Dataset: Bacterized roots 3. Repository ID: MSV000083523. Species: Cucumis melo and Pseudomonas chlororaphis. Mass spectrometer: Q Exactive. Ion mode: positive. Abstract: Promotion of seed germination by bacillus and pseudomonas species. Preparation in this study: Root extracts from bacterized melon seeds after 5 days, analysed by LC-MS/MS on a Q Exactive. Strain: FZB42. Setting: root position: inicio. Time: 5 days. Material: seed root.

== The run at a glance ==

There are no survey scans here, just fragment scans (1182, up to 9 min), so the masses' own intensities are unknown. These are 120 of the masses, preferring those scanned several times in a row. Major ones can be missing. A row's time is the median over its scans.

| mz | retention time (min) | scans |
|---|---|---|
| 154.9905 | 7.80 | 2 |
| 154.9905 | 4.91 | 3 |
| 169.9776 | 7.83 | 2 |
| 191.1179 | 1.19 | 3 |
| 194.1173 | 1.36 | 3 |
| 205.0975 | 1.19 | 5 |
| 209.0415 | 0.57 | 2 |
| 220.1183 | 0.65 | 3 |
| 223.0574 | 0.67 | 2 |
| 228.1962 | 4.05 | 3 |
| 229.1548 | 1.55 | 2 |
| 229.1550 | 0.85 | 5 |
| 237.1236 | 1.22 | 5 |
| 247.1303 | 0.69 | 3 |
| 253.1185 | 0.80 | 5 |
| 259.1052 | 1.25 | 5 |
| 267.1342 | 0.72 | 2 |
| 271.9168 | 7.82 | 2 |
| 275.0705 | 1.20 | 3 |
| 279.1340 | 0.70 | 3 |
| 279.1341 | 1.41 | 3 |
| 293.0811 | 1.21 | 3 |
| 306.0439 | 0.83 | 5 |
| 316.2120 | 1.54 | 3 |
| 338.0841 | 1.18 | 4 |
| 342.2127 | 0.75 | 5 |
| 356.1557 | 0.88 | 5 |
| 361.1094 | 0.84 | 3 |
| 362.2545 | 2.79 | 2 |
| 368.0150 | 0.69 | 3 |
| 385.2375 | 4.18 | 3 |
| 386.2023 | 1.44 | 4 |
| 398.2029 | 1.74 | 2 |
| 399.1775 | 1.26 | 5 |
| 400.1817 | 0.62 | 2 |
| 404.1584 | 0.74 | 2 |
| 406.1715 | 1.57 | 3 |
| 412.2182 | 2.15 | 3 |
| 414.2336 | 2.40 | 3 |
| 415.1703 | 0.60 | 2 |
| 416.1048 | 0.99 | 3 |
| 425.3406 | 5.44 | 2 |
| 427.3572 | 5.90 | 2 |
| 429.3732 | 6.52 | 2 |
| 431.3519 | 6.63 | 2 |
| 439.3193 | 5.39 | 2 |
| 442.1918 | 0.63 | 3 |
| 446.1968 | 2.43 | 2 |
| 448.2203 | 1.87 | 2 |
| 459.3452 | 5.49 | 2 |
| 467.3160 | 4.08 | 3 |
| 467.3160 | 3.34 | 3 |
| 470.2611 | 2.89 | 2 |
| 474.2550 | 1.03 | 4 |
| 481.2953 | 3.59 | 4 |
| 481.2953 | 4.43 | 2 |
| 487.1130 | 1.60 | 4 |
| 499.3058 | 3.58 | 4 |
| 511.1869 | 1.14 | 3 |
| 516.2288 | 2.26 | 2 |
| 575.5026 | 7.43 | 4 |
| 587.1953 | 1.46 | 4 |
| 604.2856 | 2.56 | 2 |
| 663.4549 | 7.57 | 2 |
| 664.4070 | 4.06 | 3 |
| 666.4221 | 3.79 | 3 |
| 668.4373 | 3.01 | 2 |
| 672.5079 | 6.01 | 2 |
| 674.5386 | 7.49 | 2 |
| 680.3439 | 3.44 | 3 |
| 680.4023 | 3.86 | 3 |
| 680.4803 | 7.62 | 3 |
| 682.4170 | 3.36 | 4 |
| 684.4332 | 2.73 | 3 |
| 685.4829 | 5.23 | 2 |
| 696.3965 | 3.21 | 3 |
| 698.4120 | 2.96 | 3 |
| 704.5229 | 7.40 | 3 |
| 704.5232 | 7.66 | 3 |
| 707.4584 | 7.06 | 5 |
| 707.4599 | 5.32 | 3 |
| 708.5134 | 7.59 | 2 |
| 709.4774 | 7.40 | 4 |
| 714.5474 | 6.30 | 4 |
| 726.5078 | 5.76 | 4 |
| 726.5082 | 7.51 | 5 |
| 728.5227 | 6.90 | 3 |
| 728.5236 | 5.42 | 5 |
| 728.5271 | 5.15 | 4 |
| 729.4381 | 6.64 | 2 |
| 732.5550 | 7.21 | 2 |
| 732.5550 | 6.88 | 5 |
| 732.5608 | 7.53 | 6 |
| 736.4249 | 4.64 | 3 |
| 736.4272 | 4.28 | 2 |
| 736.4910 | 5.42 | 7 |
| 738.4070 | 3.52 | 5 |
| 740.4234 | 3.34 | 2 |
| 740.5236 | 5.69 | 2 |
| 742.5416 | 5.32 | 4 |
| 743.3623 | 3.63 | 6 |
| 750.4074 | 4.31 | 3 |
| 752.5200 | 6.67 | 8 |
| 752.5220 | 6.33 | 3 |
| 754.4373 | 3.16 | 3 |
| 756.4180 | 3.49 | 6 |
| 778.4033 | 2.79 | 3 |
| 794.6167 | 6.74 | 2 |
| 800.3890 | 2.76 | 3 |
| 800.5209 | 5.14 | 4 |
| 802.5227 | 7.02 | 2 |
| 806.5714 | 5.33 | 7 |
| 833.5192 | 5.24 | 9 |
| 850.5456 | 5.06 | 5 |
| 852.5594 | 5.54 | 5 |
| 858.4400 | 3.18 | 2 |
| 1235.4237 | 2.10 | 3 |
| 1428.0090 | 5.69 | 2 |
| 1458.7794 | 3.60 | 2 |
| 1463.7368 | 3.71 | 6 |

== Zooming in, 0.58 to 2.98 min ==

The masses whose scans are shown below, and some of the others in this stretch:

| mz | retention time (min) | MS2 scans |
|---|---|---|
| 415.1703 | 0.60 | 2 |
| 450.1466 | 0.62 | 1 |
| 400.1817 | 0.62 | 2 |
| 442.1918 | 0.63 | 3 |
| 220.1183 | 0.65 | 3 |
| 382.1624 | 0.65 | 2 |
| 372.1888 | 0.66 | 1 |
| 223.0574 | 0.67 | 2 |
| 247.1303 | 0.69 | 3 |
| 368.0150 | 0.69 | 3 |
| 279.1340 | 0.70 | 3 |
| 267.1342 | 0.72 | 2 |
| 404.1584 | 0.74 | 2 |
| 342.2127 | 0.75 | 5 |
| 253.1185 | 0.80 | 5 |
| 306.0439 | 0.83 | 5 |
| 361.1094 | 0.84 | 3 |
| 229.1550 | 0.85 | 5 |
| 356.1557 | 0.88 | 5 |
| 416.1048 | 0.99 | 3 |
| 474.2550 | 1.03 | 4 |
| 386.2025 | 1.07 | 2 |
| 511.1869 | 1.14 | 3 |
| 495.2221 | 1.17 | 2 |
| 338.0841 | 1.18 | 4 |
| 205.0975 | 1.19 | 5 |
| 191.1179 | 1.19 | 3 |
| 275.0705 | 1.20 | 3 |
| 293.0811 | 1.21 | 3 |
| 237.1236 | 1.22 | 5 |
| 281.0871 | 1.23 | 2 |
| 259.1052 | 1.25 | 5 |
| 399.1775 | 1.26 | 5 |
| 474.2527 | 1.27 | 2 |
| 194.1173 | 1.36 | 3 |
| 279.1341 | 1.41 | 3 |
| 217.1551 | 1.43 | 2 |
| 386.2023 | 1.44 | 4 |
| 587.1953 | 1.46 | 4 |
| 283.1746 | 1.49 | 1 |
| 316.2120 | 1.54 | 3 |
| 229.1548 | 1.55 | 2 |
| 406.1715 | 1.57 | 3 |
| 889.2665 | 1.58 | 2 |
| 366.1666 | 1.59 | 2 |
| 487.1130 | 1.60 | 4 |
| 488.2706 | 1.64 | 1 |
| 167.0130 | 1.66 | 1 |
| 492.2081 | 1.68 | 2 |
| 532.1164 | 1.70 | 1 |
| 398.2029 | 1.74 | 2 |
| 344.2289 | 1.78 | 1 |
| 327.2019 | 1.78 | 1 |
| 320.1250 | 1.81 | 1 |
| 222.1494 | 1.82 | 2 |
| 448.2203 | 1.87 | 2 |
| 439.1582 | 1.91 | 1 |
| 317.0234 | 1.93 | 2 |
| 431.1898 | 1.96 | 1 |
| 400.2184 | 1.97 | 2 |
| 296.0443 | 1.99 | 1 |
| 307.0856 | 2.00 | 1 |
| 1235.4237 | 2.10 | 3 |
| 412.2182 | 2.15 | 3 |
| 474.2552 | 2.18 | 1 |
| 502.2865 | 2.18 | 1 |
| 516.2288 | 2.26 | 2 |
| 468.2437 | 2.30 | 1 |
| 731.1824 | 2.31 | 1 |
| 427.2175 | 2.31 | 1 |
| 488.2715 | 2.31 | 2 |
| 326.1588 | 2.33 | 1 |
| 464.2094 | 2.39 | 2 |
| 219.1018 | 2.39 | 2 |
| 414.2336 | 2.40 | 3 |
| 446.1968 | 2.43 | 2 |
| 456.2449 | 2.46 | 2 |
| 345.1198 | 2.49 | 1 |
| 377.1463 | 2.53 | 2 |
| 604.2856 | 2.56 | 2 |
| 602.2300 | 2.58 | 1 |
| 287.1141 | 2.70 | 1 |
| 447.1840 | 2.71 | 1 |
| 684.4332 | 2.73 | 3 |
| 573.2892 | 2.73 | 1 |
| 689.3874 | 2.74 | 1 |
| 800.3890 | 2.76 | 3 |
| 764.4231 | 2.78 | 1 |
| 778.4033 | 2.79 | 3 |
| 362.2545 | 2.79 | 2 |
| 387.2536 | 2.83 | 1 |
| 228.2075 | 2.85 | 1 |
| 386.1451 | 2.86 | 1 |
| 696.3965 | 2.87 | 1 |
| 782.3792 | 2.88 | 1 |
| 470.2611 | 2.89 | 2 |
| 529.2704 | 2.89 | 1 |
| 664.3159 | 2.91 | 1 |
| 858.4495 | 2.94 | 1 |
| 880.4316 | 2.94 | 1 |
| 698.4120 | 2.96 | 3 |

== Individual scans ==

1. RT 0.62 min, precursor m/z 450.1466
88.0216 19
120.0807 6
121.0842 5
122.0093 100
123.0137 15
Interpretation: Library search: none. Ranked ion formulas (unconfirmed): C22H25N3NaO4S+ 0.23. By mass alone: 120.0807 C8H10N+.

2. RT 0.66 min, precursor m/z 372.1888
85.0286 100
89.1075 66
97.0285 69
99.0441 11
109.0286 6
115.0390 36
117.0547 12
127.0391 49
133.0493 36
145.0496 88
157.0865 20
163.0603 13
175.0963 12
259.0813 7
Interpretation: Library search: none. Formula: undetermined. By mass alone: 163.0603 C6H11O5+, 157.0865 C8H13O3+, 145.0496 C6H9O4+, 127.0391 C6H7O3+, 117.0547 C5H9O3+, 115.0390 C5H7O3+, 109.0286 C6H5O2+, 99.0441 C5H7O2+, 97.0285 C5H5O2+, 89.1075 C4H13N2+, 85.0286 C4H5O2+.

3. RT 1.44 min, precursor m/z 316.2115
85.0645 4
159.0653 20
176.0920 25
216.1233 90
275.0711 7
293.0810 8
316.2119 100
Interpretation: [M+H]+ of C16H29NO5; best candidate, uncertain: COC(=O)CCC(=O)OCCN1C(C)(C)CC(O)CC1(C)C.
Chance of each structure for C16H29NO5 [M+H]+:
- 0.64 COC(=O)CCC(=O)OCCN1C(C)(C)CC(O)CC1(C)C
- 0.06 C=C(CC(=O)OC)OOCCN1C(C)(C)CC(O)CC1(C)C
- 0.03 COC(=O)CCC(=O)OCCN1C(C)(C)CCC(O)C1(C)C
- 0.27 none of these
Assigned peaks:
- m/z 85.0645 C5H9O+
- m/z 159.0653 C7H11O4+
- m/z 176.0920 C7H14NO4+
- m/z 216.1233 C10H18NO4+
- m/z 316.2119 C16H30NO5+ (precursor)

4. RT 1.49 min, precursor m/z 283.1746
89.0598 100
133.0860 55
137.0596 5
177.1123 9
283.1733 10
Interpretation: Likely Hexaethylene glycol, OCCOCCOCCOCCOCCOCCO (C12H26O7, [M+H]+). Likely class: Organooxygen compounds.
Chance of each structure for C12H26O7 [M+H]+:
- 0.82 Hexaethylene glycol, OCCOCCOCCOCCOCCOCCO
- 0.18 none of these
Assigned peaks:
- m/z 89.0598 C4H9O2+ (piece *CCOCCO)
- m/z 133.0860 C6H13O3+ (piece *CCOCCOCCO)
- m/z 137.0596 C8H9O2+
- m/z 177.1123 C8H17O4+ (piece *CCOCCOCCOCCO)
- m/z 283.1733 C12H27O7+ (precursor)

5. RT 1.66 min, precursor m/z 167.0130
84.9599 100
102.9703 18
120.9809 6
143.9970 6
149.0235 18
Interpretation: Likely inorganic or metal-containing ion.

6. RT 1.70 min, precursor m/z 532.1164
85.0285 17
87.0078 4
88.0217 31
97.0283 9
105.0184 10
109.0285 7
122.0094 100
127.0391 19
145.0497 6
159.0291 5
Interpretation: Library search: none. Ranked ion formulas (unconfirmed): C18H30NO13S2+ 0.13. By mass alone: 145.0497 C6H9O4+, 127.0391 C6H7O3+, 109.0285 C6H5O2+, 105.0184 C3H5O4+, 97.0283 C5H5O2+, 85.0285 C4H5O2+.

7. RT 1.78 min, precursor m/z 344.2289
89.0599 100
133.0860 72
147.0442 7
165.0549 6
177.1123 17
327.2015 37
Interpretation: Best structure, with high confidence: heptaethylene glycol, OCCOCCOCCOCCOCCOCCOCCO (C14H30O8, [M+NH4]+). Likely class: Organooxygen compounds.
Chance of each structure for C14H30O8 [M+NH4]+:
- 0.96 heptaethylene glycol, OCCOCCOCCOCCOCCOCCOCCO
- 0.04 none of these
Assigned peaks:
- m/z 89.0599 C4H9O2+ (piece *CCOCCO)
- m/z 133.0860 C6H13O3+ (piece *CCOCCOCCO)
- m/z 147.0442 C9H7O2+
- m/z 165.0549 C9H9O3+
- m/z 177.1123 C8H17O4+ (piece *CCOCCOCCOCCO)
- m/z 327.2015 C14H31O8+ (loss of NH3)

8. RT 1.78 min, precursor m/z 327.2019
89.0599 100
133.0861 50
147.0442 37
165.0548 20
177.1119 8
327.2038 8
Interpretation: Appears at about the same time as scan 7, and the two masses fit one molecule, C14H30O8, as [M+NH4]+ there and [M+H]+ here. The ion is then C14H31O8+.
Assigned peaks:
- m/z 89.0599 C4H9O2+
- m/z 133.0861 C6H13O3+
- m/z 147.0442 C9H7O2+
- m/z 165.0548 C9H9O3+
- m/z 177.1119 C8H17O4+
- m/z 327.2038 C14H31O8+ (precursor)

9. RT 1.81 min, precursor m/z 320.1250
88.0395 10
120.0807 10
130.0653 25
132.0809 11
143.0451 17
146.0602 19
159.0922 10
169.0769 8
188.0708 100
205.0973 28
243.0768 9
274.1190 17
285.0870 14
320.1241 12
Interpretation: [M+H]+ of C15H17N3O5; a weak lead is NC(CC(=O)NC(Cc1c[nH]c2ccccc12)C(=O)O)C(=O)O or something close to it. Likely class: Carboxylic acids and derivatives.
Chance of each structure for C15H17N3O5 [M+H]+:
- 0.40 NC(CC(=O)NC(Cc1c[nH]c2ccccc12)C(=O)O)C(=O)O
- 0.21 aspartyltryptophan, NC(CC(=O)O)C(=O)NC(Cc1c[nH]c2ccccc12)C(=O)O
- 0.39 none of these
Assigned peaks:
- m/z 88.0395 C3H6NO2+
- m/z 120.0807 C8H10N+
- m/z 130.0653 C9H8N+
- m/z 132.0809 C9H10N+
- m/z 143.0451 C5H7N2O3+
- m/z 146.0602 C9H8NO+
- m/z 159.0922 C10H11N2+
- m/z 169.0769 C11H9N2+
- m/z 188.0708 C11H10NO2+
- m/z 205.0973 C11H13N2O2+
- m/z 243.0768 C13H11N2O3+ (loss of C2H7NO2)
- m/z 274.1190 C14H16N3O3+ (loss of CH2O2)
- m/z 285.0870 C15H13N2O4+ (loss of H2O + NH3)
- m/z 320.1241 C15H18N3O5+ (precursor)

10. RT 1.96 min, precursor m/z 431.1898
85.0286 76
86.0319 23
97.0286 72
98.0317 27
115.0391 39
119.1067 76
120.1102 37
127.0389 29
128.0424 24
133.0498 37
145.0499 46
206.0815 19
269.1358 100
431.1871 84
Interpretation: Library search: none. Formula: undetermined. Neutral losses: C6H10O5 to 269.1358. By mass alone: 145.0499 C6H9O4+, 133.0498 C5H9O4+, 127.0389 C6H7O3+, 119.1067 C6H15O2+, 115.0391 C5H7O3+, 97.0286 C5H5O2+, 85.0286 C4H5O2+.

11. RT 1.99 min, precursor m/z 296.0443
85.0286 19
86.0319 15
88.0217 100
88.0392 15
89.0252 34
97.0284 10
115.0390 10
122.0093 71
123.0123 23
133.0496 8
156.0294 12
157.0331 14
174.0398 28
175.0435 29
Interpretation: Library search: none. Formula: undetermined. By mass alone: 156.0294 C6H6NO4+, 133.0496 C5H9O4+, 115.0390 C5H7O3+, 97.0284 C5H5O2+, 88.0392 C3H6NO2+, 85.0286 C4H5O2+.

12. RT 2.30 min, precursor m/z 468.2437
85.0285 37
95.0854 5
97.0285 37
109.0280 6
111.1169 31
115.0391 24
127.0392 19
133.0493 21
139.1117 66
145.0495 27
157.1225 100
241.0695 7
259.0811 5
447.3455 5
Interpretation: C20H38NO11+; most likely C20H34O11 as [M+NH4]+. No structure assigned.
Assigned peaks:
- m/z 85.0285 C4H5O2+
- m/z 95.0854 C7H11+
- m/z 97.0285 C5H5O2+
- m/z 109.0280 C6H5O2+
- m/z 111.1169 C8H15+
- m/z 115.0391 C5H7O3+
- m/z 127.0392 C6H7O3+
- m/z 133.0493 C5H9O4+
- m/z 139.1117 C9H15O+
- m/z 145.0495 C6H9O4+
- m/z 157.1225 C9H17O2+

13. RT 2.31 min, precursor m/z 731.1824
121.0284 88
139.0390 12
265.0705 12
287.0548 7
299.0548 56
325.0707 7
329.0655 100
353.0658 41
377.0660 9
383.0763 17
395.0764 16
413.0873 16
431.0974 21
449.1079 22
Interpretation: C34H35O18+; most likely C34H34O18 as [M+H]+. No structure assigned. Likely class: Flavonoids.
Assigned peaks:
- m/z 121.0284 C7H5O2+
- m/z 139.0390 C7H7O3+
- m/z 265.0705 C13H13O6+
- m/z 287.0548 C15H11O6+
- m/z 299.0548 C16H11O6+
- m/z 325.0707 C18H13O6+
- m/z 329.0655 C17H13O7+
- m/z 353.0658 C19H13O7+
- m/z 377.0660 C21H13O7+
- m/z 383.0763 C20H15O8+
- m/z 395.0764 C21H15O8+
- m/z 413.0873 C21H17O9+
- m/z 431.0974 C21H19O10+
- m/z 449.1079 C21H21O11+

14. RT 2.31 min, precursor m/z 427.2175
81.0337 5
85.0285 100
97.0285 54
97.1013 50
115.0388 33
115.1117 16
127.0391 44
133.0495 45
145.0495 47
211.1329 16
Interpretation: C18H35O11+; most likely C18H34O11 as [M+H]+. No structure assigned. Likely class: Fatty Acyls.
Assigned peaks:
- m/z 81.0337 C5H5O+
- m/z 85.0285 C4H5O2+
- m/z 97.0285 C5H5O2+
- m/z 97.1013 C7H13+
- m/z 115.0388 C5H7O3+
- m/z 115.1117 C7H15O+
- m/z 127.0391 C6H7O3+
- m/z 133.0495 C5H9O4+
- m/z 145.0495 C6H9O4+
- m/z 211.1329 C12H19O3+

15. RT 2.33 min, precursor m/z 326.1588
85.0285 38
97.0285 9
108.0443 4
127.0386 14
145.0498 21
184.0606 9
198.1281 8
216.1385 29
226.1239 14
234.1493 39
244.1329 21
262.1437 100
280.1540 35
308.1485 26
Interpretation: C16H24NO6+; most likely C16H23NO6 as [M+H]+. No structure assigned. Likely class: Carboxylic acids and derivatives.
Chance of each structure for C16H23NO6 [M+H]+:
- 0.12 O=Cc1ccc(CO)n1C(CCCCCCCC(=O)O)C(=O)O (in silico)
- 0.07 CCCCCCC1=C(C)C(=O)N(C(CCC(=O)O)C(=O)O)C1=O
- 0.81 none of these
Assigned peaks:
- m/z 85.0285 C4H5O2+
- m/z 97.0285 C5H5O2+
- m/z 108.0443 C6H6NO+
- m/z 127.0386 C6H7O3+
- m/z 145.0498 C6H9O4+
- m/z 184.0606 C8H10NO4+
- m/z 198.1281 C14H16N+
- m/z 216.1385 C14H18NO+
- m/z 234.1493 C14H20NO2+ (loss of C2H4O4)
- m/z 244.1329 C15H18NO2+
- m/z 262.1437 C15H20NO3+ (loss of CH2O2 + H2O)
- m/z 280.1540 C15H22NO4+ (loss of CH2O2)
- m/z 308.1485 C16H22NO5+ (loss of H2O)

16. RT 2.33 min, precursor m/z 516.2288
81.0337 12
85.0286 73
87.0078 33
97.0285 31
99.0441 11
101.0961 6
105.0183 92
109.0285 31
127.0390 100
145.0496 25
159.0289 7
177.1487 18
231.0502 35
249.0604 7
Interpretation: C20H38NO14+; most likely C20H34O14 as [M+NH4]+. No structure assigned.
Assigned peaks:
- m/z 81.0337 C5H5O+
- m/z 85.0286 C4H5O2+
- m/z 87.0078 C3H3O3+
- m/z 97.0285 C5H5O2+
- m/z 99.0441 C5H7O2+
- m/z 101.0961 C6H13O+
- m/z 105.0183 C3H5O4+
- m/z 109.0285 C6H5O2+
- m/z 127.0390 C6H7O3+
- m/z 145.0496 C6H9O4+
- m/z 159.0289 C6H7O5+
- m/z 177.1487 C9H21O3+
- m/z 231.0502 C9H11O7+
- m/z 249.0604 C9H13O8+

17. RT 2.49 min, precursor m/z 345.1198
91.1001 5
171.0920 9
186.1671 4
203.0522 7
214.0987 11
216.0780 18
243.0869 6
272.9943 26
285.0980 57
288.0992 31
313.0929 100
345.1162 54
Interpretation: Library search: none. Ranked ion formulas (unconfirmed): C16H17N4O5+ 0.73. Top candidate: [M+H]+ of C16H16N4O5. Under C16H17N4O5+: fragment formulas: 313.0929 C15H13N4O4+, 285.0980 C14H13N4O3+, 243.0869 C12H11N4O2+, 171.0920 C11H11N2+. Neutral losses: CH4O to 313.0929, C2H4O2 to 285.0980, C5H7NO3 to 216.0780.

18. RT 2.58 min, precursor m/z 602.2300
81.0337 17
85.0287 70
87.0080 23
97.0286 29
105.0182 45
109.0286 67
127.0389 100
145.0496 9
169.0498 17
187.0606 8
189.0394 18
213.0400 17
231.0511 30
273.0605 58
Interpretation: Best ion formula, uncertain: C23H40NO17+.
Assigned peaks:
- m/z 81.0337 C5H5O+
- m/z 85.0287 C4H5O2+
- m/z 87.0080 C3H3O3+
- m/z 97.0286 C5H5O2+
- m/z 105.0182 C3H5O4+
- m/z 109.0286 C6H5O2+
- m/z 127.0389 C6H7O3+
- m/z 145.0496 C6H9O4+
- m/z 169.0498 C8H9O4+
- m/z 187.0606 C8H11O5+
- m/z 189.0394 C7H9O6+
- m/z 213.0400 C9H9O6+
- m/z 273.0605 C11H13O8+

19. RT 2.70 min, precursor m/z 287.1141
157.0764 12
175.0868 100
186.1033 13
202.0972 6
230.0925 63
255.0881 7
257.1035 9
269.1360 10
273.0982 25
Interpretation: C14H15N4O3+; most likely C14H14N4O3 as [M+H]+. No structure assigned. Likely class: Pteridines and derivatives.
Chance of each structure for C14H14N4O3 [M+H]+:
- 0.32 10-(methoxymethyl)-7,8-dimethylbenzo[g]pteridine-2,4-dione, COCn1c2nc(=O)[nH]c(=O)c-2nc2cc(C)c(C)cc21
- 0.08 10-(2-hydroxyethyl)-7,8-dimethylbenzo[g]pteridine-2,4-dione, Cc1cc2nc3c(=O)[nH]c(=O)nc-3n(CCO)c2cc1C
- 0.04 COCn1c(=O)nc(O)c2nc3cc(C)c(C)cc3nc21 (in silico)
- 0.03 Cc1cc2c(cc1C)[n+]([O-])c1c(=O)n(C)c(=O)nc-1n2C
- 0.53 none of these
Assigned peaks:
- m/z 157.0764 C10H9N2+
- m/z 175.0868 C10H11N2O+
- m/z 186.1033 C11H12N3+
- m/z 202.0972 C11H12N3O+ (loss of C3H3NO2)
- m/z 230.0925 C12H12N3O2+ (loss of C2H3NO)
- m/z 255.0881 C13H11N4O2+ (loss of CH4O)
- m/z 257.1035 C13H13N4O2+ (loss of CH2O)
- m/z 273.0982 C13H13N4O3+ (loss of CH2)

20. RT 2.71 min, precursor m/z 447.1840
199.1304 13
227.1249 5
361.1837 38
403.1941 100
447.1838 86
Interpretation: C18H32NaO11+; most likely C18H32O11 as [M+Na]+. No structure assigned.
Assigned peaks:
- m/z 199.1304 C9H20NaO3+
- m/z 227.1249 C10H20NaO4+
- m/z 361.1837 C15H30NaO8+ (loss of C3H2O3)
- m/z 403.1941 C17H32NaO9+ (loss of CO2)
- m/z 447.1838 C18H32NaO11+ (precursor)

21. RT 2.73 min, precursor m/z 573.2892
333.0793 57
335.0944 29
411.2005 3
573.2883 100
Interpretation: Best ion formula, uncertain: C26H46NaO12+.
Assigned peaks:
- m/z 333.0793 C11H18NaO10+
- m/z 335.0944 C11H20NaO10+
- m/z 411.2005 C19H32NaO8+
- m/z 573.2883 C26H46NaO12+ (precursor)

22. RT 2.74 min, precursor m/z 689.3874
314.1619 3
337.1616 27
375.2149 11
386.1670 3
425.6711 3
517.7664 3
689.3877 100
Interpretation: Best ion formula, uncertain: C36H58NaO11+.
Assigned peaks:
- m/z 337.1616 C16H26NaO6+
- m/z 375.2149 C20H32NaO5+
- m/z 689.3877 C36H58NaO11+ (precursor)

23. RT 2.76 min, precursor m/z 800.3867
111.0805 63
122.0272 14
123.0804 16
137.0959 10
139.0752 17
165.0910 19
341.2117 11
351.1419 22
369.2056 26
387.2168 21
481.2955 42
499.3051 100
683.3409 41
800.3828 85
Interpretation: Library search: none. Formula: undetermined. By mass alone: 137.0959 C9H13O+, 123.0804 C8H11O+, 111.0805 C7H11O+.

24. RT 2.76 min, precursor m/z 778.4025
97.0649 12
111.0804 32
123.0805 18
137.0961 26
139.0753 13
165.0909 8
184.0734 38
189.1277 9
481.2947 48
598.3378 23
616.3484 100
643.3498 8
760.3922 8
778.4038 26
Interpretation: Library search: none. Formula: undetermined. Neutral losses: C6H10O5 to 616.3484, C6H12O6 to 598.3378. By mass alone: 137.0961 C9H13O+, 123.0805 C8H11O+, 111.0804 C7H11O+, 97.0649 C6H9O+.

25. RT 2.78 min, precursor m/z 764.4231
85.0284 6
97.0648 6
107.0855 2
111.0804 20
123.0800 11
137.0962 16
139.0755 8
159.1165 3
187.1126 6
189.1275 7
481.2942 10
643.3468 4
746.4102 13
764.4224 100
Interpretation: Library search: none. Formula: undetermined. Neutral losses: H2O to 746.4102. By mass alone: 159.1165 C12H15+, 137.0962 C9H13O+, 111.0804 C7H11O+, 107.0855 C8H11+, 97.0648 C6H9O+, 85.0284 C4H5O2+.

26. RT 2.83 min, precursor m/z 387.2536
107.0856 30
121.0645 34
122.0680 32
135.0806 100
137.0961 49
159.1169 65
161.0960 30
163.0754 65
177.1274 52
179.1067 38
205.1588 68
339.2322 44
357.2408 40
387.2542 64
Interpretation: The ion is C24H35O4+.
Assigned peaks:
- m/z 107.0856 C8H11+
- m/z 121.0645 C8H9O+
- m/z 135.0806 C9H11O+
- m/z 137.0961 C9H13O+
- m/z 159.1169 C12H15+
- m/z 161.0960 C11H13O+
- m/z 163.0754 C10H11O2+
- m/z 177.1274 C12H17O+
- m/z 179.1067 C11H15O2+
- m/z 205.1588 C14H21O+
- m/z 339.2322 C23H31O2+ (loss of CH4O2)
- m/z 387.2542 C24H35O4+ (precursor)

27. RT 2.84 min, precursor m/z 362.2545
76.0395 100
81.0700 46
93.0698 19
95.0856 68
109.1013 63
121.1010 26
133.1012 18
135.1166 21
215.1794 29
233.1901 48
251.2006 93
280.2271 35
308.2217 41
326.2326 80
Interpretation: C18H36NO6+; most likely C18H35NO6 as [M+H]+. No structure assigned. Likely class: Carboxylic acids and derivatives.
Chance of each structure for C18H35NO6 [M+H]+:
- 0.16 O=C(O)CNC(=O)CCCCCCCC(O)C(O)CCCCCCO (in silico)
- 0.84 none of these
Assigned peaks:
- m/z 76.0395 C2H6NO2+
- m/z 81.0700 C6H9+
- m/z 93.0698 C7H9+
- m/z 95.0856 C7H11+
- m/z 109.1013 C8H13+
- m/z 121.1010 C9H13+
- m/z 133.1012 C10H13+
- m/z 135.1166 C10H15+
- m/z 215.1794 C16H23+
- m/z 233.1901 C16H25O+
- m/z 251.2006 C16H27O2+
- m/z 280.2271 C17H30NO2+
- m/z 308.2217 C18H30NO3+ (loss of 3 H2O)
- m/z 326.2326 C18H32NO4+ (loss of 2 H2O)

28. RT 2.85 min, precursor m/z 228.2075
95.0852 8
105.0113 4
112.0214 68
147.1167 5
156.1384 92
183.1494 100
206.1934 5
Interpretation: Best ion formula, uncertain: C12H26N3O+. A better scan would help confirm this.
Assigned peaks:
- m/z 95.0852 C7H11+
- m/z 156.1384 C9H18NO+ (loss of C3H8N2)
- m/z 183.1494 C10H19N2O+ (loss of C2H7N)

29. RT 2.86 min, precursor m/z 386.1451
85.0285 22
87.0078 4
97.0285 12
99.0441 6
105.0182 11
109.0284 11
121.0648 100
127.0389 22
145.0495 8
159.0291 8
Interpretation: C17H24NO9+; most likely C17H20O9 as [M+NH4]+. No structure assigned.
Chance of each structure for C17H20O9 [M+NH4]+:
- 0.22 C=Cc1ccc(OC2OC(COC(=O)CC(=O)O)C(O)C(O)C2O)cc1 (in silico)
- 0.78 none of these
Assigned peaks:
- m/z 85.0285 C4H5O2+
- m/z 87.0078 C3H3O3+
- m/z 97.0285 C5H5O2+
- m/z 99.0441 C5H7O2+
- m/z 105.0182 C3H5O4+
- m/z 109.0284 C6H5O2+
- m/z 121.0648 C8H9O+
- m/z 127.0389 C6H7O3+
- m/z 145.0495 C6H9O4+
- m/z 159.0291 C6H7O5+

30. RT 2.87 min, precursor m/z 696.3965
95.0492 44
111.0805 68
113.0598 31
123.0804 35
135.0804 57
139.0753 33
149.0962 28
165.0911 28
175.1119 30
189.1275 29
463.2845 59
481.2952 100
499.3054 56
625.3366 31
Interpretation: C36H58NO12+; most likely C36H54O12 as [M+NH4]+. No structure assigned. Likely class: Steroids and steroid derivatives.
Chance of each structure for C36H54O12 [M+NH4]+:
- 0.12 arvenin III, CC(C)(O)C=CC(=O)C(C)(O)C1C(O)CC2(C)C3CC=C4C(CC(OC5OC(CO)C(O)C(O)C5O)C(=O)C4(C)C)C3(C)C(=O)CC12C
- 0.88 none of these
Assigned peaks:
- m/z 95.0492 C6H7O+
- m/z 111.0805 C7H11O+
- m/z 113.0598 C6H9O2+
- m/z 123.0804 C8H11O+
- m/z 135.0804 C9H11O+
- m/z 139.0753 C8H11O2+
- m/z 149.0962 C10H13O+
- m/z 165.0911 C10H13O2+
- m/z 175.1119 C12H15O+
- m/z 189.1275 C13H17O+
- m/z 499.3054 C30H43O6+
- m/z 625.3366 C36H49O9+

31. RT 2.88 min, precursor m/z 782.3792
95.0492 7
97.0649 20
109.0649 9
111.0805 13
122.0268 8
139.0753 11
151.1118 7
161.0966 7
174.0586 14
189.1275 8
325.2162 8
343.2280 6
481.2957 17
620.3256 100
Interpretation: C39H60NO13S+; most likely C39H59NO13S as [M+H]+. No structure assigned. Likely class: Steroids and steroid derivatives.
Assigned peaks:
- m/z 95.0492 C6H7O+
- m/z 97.0649 C6H9O+
- m/z 109.0649 C7H9O+
- m/z 111.0805 C7H11O+
- m/z 122.0268 C3H8NO2S+
- m/z 139.0753 C8H11O2+
- m/z 151.1118 C10H15O+
- m/z 161.0966 C11H13O+
- m/z 174.0586 C7H12NO2S+
- m/z 189.1275 C13H17O+
- m/z 325.2162 C22H29O2+
- m/z 343.2280 C22H31O3+
- m/z 481.2957 C30H41O5+
- m/z 620.3256 C33H50NO8S+

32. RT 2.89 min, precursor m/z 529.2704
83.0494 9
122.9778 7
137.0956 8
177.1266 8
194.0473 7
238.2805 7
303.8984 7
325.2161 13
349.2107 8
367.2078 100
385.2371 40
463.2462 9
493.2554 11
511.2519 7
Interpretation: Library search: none. Formula: undetermined. By mass alone: 83.0494 C5H7O+.

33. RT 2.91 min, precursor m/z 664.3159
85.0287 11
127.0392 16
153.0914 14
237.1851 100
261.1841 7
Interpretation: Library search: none. Formula: undetermined. By mass alone: 153.0914 C9H13O2+, 127.0392 C6H7O3+, 85.0287 C4H5O2+.

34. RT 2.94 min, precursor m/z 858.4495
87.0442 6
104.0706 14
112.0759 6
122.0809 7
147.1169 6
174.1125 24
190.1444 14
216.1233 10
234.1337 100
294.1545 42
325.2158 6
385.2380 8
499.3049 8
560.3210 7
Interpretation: The ion is C42H68NO17+. Likely class: Steroids and steroid derivatives.
Assigned peaks:
- m/z 87.0442 C4H7O2+
- m/z 104.0706 C4H10NO2+
- m/z 112.0759 C6H10NO+
- m/z 122.0809 C4H12NO3+
- m/z 147.1169 C11H15+
- m/z 174.1125 C8H16NO3+
- m/z 190.1444 C9H20NO3+
- m/z 216.1233 C10H18NO4+
- m/z 234.1337 C10H20NO5+
- m/z 294.1545 C12H24NO7+
- m/z 325.2158 C22H29O2+
- m/z 385.2380 C24H33O4+
- m/z 499.3049 C30H43O6+
- m/z 560.3210 C31H46NO8+

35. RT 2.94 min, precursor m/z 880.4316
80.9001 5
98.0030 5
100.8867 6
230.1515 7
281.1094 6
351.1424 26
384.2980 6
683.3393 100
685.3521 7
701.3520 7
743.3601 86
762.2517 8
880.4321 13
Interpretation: The ion is C42H67NNaO17+. This ion alone may not settle the call.
Assigned peaks:
- m/z 230.1515 C13H21NNaO+
- m/z 351.1424 C16H24NaO7+
- m/z 683.3393 C36H52NaO11+
- m/z 701.3520 C36H54NaO12+
- m/z 743.3601 C38H56NaO13+
- m/z 880.4321 C42H67NNaO17+ (precursor)

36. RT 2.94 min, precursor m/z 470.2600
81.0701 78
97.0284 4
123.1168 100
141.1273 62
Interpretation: Best ion formula, uncertain: C20H40NO11+.
Assigned peaks:
- m/z 81.0701 C6H9+
- m/z 97.0284 C5H5O2+
- m/z 123.1168 C9H15+
- m/z 141.1273 C9H17O+

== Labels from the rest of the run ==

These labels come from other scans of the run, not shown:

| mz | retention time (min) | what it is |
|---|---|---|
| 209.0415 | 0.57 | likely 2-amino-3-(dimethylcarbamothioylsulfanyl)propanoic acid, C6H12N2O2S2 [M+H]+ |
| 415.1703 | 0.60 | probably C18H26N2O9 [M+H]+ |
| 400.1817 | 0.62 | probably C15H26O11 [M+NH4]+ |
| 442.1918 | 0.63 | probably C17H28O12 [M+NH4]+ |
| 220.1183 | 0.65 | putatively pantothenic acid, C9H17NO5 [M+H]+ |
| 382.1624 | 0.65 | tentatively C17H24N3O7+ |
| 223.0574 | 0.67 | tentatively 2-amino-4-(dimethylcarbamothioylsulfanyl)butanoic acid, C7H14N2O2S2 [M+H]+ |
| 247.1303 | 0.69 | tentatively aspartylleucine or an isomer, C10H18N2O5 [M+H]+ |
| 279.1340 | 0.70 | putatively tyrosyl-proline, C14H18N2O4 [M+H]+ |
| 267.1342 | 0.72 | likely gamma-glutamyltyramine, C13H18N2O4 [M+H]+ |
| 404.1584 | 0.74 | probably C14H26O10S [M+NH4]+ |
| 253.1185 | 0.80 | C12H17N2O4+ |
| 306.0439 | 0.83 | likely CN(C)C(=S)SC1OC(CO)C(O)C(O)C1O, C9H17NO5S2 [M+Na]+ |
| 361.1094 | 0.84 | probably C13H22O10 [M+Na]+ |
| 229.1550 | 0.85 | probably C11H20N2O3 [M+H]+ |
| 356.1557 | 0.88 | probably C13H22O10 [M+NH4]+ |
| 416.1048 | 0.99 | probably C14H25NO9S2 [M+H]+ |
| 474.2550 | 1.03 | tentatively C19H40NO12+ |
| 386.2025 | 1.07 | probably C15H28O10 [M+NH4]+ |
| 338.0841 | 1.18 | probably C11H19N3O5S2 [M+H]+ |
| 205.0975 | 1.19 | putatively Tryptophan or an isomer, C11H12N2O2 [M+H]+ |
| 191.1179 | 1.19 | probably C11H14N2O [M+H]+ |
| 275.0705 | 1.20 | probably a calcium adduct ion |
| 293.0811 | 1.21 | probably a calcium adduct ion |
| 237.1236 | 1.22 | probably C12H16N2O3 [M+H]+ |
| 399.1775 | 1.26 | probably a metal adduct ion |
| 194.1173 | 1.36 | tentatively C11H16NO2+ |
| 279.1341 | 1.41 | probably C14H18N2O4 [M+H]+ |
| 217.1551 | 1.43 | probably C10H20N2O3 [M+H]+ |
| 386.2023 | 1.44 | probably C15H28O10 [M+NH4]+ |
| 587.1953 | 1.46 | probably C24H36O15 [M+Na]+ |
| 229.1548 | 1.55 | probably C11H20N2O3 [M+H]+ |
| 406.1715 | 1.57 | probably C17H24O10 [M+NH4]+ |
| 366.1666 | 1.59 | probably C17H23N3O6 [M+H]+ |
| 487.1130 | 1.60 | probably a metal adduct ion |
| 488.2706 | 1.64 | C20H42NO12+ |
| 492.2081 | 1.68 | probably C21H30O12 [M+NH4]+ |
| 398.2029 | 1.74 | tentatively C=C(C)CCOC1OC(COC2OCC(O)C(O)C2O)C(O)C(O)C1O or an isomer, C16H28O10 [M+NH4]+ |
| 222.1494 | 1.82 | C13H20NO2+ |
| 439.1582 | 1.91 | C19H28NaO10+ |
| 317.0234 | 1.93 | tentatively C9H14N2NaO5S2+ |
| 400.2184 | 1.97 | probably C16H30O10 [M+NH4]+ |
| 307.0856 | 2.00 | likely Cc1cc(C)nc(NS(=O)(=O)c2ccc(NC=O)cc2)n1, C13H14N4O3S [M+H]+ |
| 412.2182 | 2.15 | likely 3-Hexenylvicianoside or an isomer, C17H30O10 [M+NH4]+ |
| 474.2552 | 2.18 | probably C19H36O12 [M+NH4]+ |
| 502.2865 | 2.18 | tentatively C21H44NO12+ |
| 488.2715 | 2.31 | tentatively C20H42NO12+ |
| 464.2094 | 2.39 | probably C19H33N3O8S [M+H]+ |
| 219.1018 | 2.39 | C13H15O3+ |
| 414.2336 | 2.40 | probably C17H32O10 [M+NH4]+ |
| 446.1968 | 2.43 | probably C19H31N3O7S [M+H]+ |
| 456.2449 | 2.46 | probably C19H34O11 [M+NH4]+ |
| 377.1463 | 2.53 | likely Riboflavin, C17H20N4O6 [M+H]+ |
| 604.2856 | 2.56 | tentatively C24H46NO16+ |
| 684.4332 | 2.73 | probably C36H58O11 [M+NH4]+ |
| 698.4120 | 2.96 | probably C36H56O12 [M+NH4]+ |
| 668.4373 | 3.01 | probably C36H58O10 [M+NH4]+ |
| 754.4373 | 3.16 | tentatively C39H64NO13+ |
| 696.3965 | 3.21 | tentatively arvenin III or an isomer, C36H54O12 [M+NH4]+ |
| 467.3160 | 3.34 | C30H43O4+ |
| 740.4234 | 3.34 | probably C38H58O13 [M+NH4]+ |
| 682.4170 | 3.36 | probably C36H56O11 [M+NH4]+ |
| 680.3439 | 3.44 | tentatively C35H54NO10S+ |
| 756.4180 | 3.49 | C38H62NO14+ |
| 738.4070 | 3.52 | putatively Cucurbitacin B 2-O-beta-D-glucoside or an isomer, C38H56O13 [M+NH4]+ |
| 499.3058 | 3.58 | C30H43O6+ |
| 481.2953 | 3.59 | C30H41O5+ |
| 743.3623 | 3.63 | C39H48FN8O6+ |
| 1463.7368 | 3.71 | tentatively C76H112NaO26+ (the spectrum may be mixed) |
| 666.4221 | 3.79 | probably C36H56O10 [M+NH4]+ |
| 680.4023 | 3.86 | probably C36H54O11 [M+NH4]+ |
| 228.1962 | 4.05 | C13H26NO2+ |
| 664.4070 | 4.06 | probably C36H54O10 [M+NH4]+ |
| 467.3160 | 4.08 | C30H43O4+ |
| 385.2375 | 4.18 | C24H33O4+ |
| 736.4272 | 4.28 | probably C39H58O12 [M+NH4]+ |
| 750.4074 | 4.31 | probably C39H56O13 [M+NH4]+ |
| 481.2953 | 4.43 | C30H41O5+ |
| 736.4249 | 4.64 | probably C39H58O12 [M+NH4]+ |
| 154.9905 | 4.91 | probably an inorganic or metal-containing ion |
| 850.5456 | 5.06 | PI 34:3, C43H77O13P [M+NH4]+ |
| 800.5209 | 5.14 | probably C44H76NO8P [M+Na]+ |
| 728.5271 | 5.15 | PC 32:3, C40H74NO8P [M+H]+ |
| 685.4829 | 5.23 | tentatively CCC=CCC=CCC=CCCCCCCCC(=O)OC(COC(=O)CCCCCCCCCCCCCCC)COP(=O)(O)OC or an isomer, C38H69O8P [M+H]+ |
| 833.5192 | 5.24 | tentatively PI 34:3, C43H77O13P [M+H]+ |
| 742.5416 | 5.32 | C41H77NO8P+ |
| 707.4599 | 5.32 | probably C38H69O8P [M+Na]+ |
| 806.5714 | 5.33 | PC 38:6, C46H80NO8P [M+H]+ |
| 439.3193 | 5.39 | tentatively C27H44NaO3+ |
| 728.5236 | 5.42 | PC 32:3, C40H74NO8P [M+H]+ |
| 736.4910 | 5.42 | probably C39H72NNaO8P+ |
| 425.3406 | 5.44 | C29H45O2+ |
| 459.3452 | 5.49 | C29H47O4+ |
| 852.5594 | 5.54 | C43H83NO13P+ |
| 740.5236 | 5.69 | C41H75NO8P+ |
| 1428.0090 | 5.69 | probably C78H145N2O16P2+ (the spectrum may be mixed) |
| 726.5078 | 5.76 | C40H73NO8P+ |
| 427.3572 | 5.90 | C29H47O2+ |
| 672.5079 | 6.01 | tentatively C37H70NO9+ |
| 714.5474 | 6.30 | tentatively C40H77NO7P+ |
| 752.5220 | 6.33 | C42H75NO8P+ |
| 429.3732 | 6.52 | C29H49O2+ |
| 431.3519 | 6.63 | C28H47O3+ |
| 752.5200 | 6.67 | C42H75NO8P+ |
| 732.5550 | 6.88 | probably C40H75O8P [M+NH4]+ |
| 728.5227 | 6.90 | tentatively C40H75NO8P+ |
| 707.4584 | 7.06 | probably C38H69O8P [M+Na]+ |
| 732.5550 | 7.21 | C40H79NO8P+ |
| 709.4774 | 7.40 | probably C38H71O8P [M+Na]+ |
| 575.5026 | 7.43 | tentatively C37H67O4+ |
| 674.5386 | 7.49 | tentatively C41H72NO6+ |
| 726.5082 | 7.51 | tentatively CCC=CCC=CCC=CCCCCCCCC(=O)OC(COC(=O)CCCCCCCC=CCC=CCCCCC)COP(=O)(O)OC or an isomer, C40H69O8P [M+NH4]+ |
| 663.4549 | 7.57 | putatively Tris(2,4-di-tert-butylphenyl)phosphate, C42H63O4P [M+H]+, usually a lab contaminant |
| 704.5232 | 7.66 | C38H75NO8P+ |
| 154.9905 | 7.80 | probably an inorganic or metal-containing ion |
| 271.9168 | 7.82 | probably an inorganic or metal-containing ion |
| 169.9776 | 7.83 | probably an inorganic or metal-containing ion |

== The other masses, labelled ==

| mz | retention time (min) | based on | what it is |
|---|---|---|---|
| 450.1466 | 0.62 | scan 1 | not assigned |
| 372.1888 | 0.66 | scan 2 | not assigned |
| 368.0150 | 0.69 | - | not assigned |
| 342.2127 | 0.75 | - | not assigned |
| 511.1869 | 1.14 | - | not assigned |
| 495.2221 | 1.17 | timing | probably [2M+Na]+ of the molecule that gives 237.1236 (C12H16N2O3) |
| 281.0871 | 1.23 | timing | probably [M+2Na-H]+ of the molecule that gives 237.1236 (C12H16N2O3) |
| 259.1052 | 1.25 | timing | probably [M+Na]+ of the molecule that gives 237.1236 (C12H16N2O3) |
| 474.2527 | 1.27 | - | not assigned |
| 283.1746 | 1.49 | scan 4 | likely Hexaethylene glycol, C12H26O7 [M+H]+, usually a lab contaminant |
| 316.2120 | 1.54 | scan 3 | tentatively COC(=O)CCC(=O)OCCN1C(C)(C)CC(O)CC1(C)C, C16H29NO5 [M+H]+, usually a lab contaminant |
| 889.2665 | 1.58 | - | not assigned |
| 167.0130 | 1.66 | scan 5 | probably an inorganic or metal-containing ion |
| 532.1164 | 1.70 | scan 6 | not assigned |
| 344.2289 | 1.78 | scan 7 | heptaethylene glycol, C14H30O8 [M+NH4]+, usually a lab contaminant |
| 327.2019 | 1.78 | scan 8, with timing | probably [M+H]+ of the molecule that gives 344.2289 (heptaethylene glycol), usually a lab contaminant |
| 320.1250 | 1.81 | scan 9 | tentatively NC(CC(=O)NC(Cc1c[nH]c2ccccc12)C(=O)O)C(=O)O or an isomer, C15H17N3O5 [M+H]+ |
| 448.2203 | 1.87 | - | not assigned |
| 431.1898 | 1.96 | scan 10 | not assigned |
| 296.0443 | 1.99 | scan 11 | not assigned |
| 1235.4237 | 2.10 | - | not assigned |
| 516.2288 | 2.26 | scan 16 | probably C20H34O14 [M+NH4]+ |
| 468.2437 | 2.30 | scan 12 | probably C20H34O11 [M+NH4]+ |
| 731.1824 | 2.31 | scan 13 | probably C34H34O18 [M+H]+ |
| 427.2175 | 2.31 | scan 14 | probably C18H34O11 [M+H]+ |
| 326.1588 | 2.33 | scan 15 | probably C16H23NO6 [M+H]+ |
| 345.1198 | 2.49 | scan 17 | not assigned |
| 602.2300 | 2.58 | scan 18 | tentatively C23H40NO17+ |
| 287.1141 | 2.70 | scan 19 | probably C14H14N4O3 [M+H]+ |
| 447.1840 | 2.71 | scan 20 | probably C18H32O11 [M+Na]+ |
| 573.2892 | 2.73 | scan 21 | tentatively C26H46NaO12+ |
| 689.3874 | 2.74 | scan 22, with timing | probably [M+Na]+ of the molecule that gives 684.4332 (C36H58O11) |
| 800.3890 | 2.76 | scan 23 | not assigned |
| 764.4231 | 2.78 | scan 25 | not assigned |
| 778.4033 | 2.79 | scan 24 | not assigned |
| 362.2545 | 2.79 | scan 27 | probably C18H35NO6 [M+H]+ |
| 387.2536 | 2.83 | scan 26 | C24H35O4+ |
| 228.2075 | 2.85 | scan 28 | tentatively C12H26N3O+ |
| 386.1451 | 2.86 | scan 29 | probably C17H20O9 [M+NH4]+ |
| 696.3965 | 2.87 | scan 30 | probably C36H54O12 [M+NH4]+ |
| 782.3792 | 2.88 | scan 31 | probably C39H59NO13S [M+H]+ |
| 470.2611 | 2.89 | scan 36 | tentatively C20H40NO11+ |
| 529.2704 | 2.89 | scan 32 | not assigned |
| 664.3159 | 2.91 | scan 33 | not assigned |
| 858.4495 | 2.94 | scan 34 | C42H68NO17+ |
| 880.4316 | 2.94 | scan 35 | probably C42H67NNaO17+ |
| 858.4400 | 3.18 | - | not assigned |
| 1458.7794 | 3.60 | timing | probably [2M+NH4]+ of the molecule that gives 738.4070 (putatively Cucurbitacin B 2-O-beta-D-glucoside or an isomer) |
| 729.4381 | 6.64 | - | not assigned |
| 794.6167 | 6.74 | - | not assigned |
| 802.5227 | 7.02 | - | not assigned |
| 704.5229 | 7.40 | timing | probably [M+NH4]+ of the molecule that gives 709.4774 (C38H71O8P) |
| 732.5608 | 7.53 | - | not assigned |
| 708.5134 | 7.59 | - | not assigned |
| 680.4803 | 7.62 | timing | probably [M+NH4]+ of the molecule that gives 663.4549 (putatively Tris(2,4-di-tert-butylphenyl)phosphate), usually a lab contaminant |

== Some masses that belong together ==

- At 1.22 min, 4 masses probably come from one molecule, C12H16N2O3: 237.1236 [M+H]+, 259.1052 [M+Na]+, 281.0871 [M+2Na-H]+ and 495.2221 [2M+Na]+.
- At 1.78 min, 2 masses probably come from one molecule, heptaethylene glycol (C14H30O8), usually a lab contaminant: 344.2289 [M+NH4]+ and 327.2019 [M+H]+.
- At 2.73 min, 2 masses probably come from one molecule, C36H58O11: 684.4332 [M+NH4]+ and 689.3874 [M+Na]+.
- At 3.52 min, 2 masses probably come from one molecule, putatively Cucurbitacin B 2-O-beta-D-glucoside or an isomer (C38H56O13): 738.4070 [M+NH4]+ and 1458.7794 [2M+NH4]+.
- At 7.40 min, 2 masses probably come from one molecule, C38H71O8P: 709.4774 [M+Na]+ and 704.5229 [M+NH4]+.
- At 7.57 min, 2 masses probably come from one molecule, putatively Tris(2,4-di-tert-butylphenyl)phosphate (C42H63O4P), usually a lab contaminant: 663.4549 [M+H]+ and 680.4803 [M+NH4]+.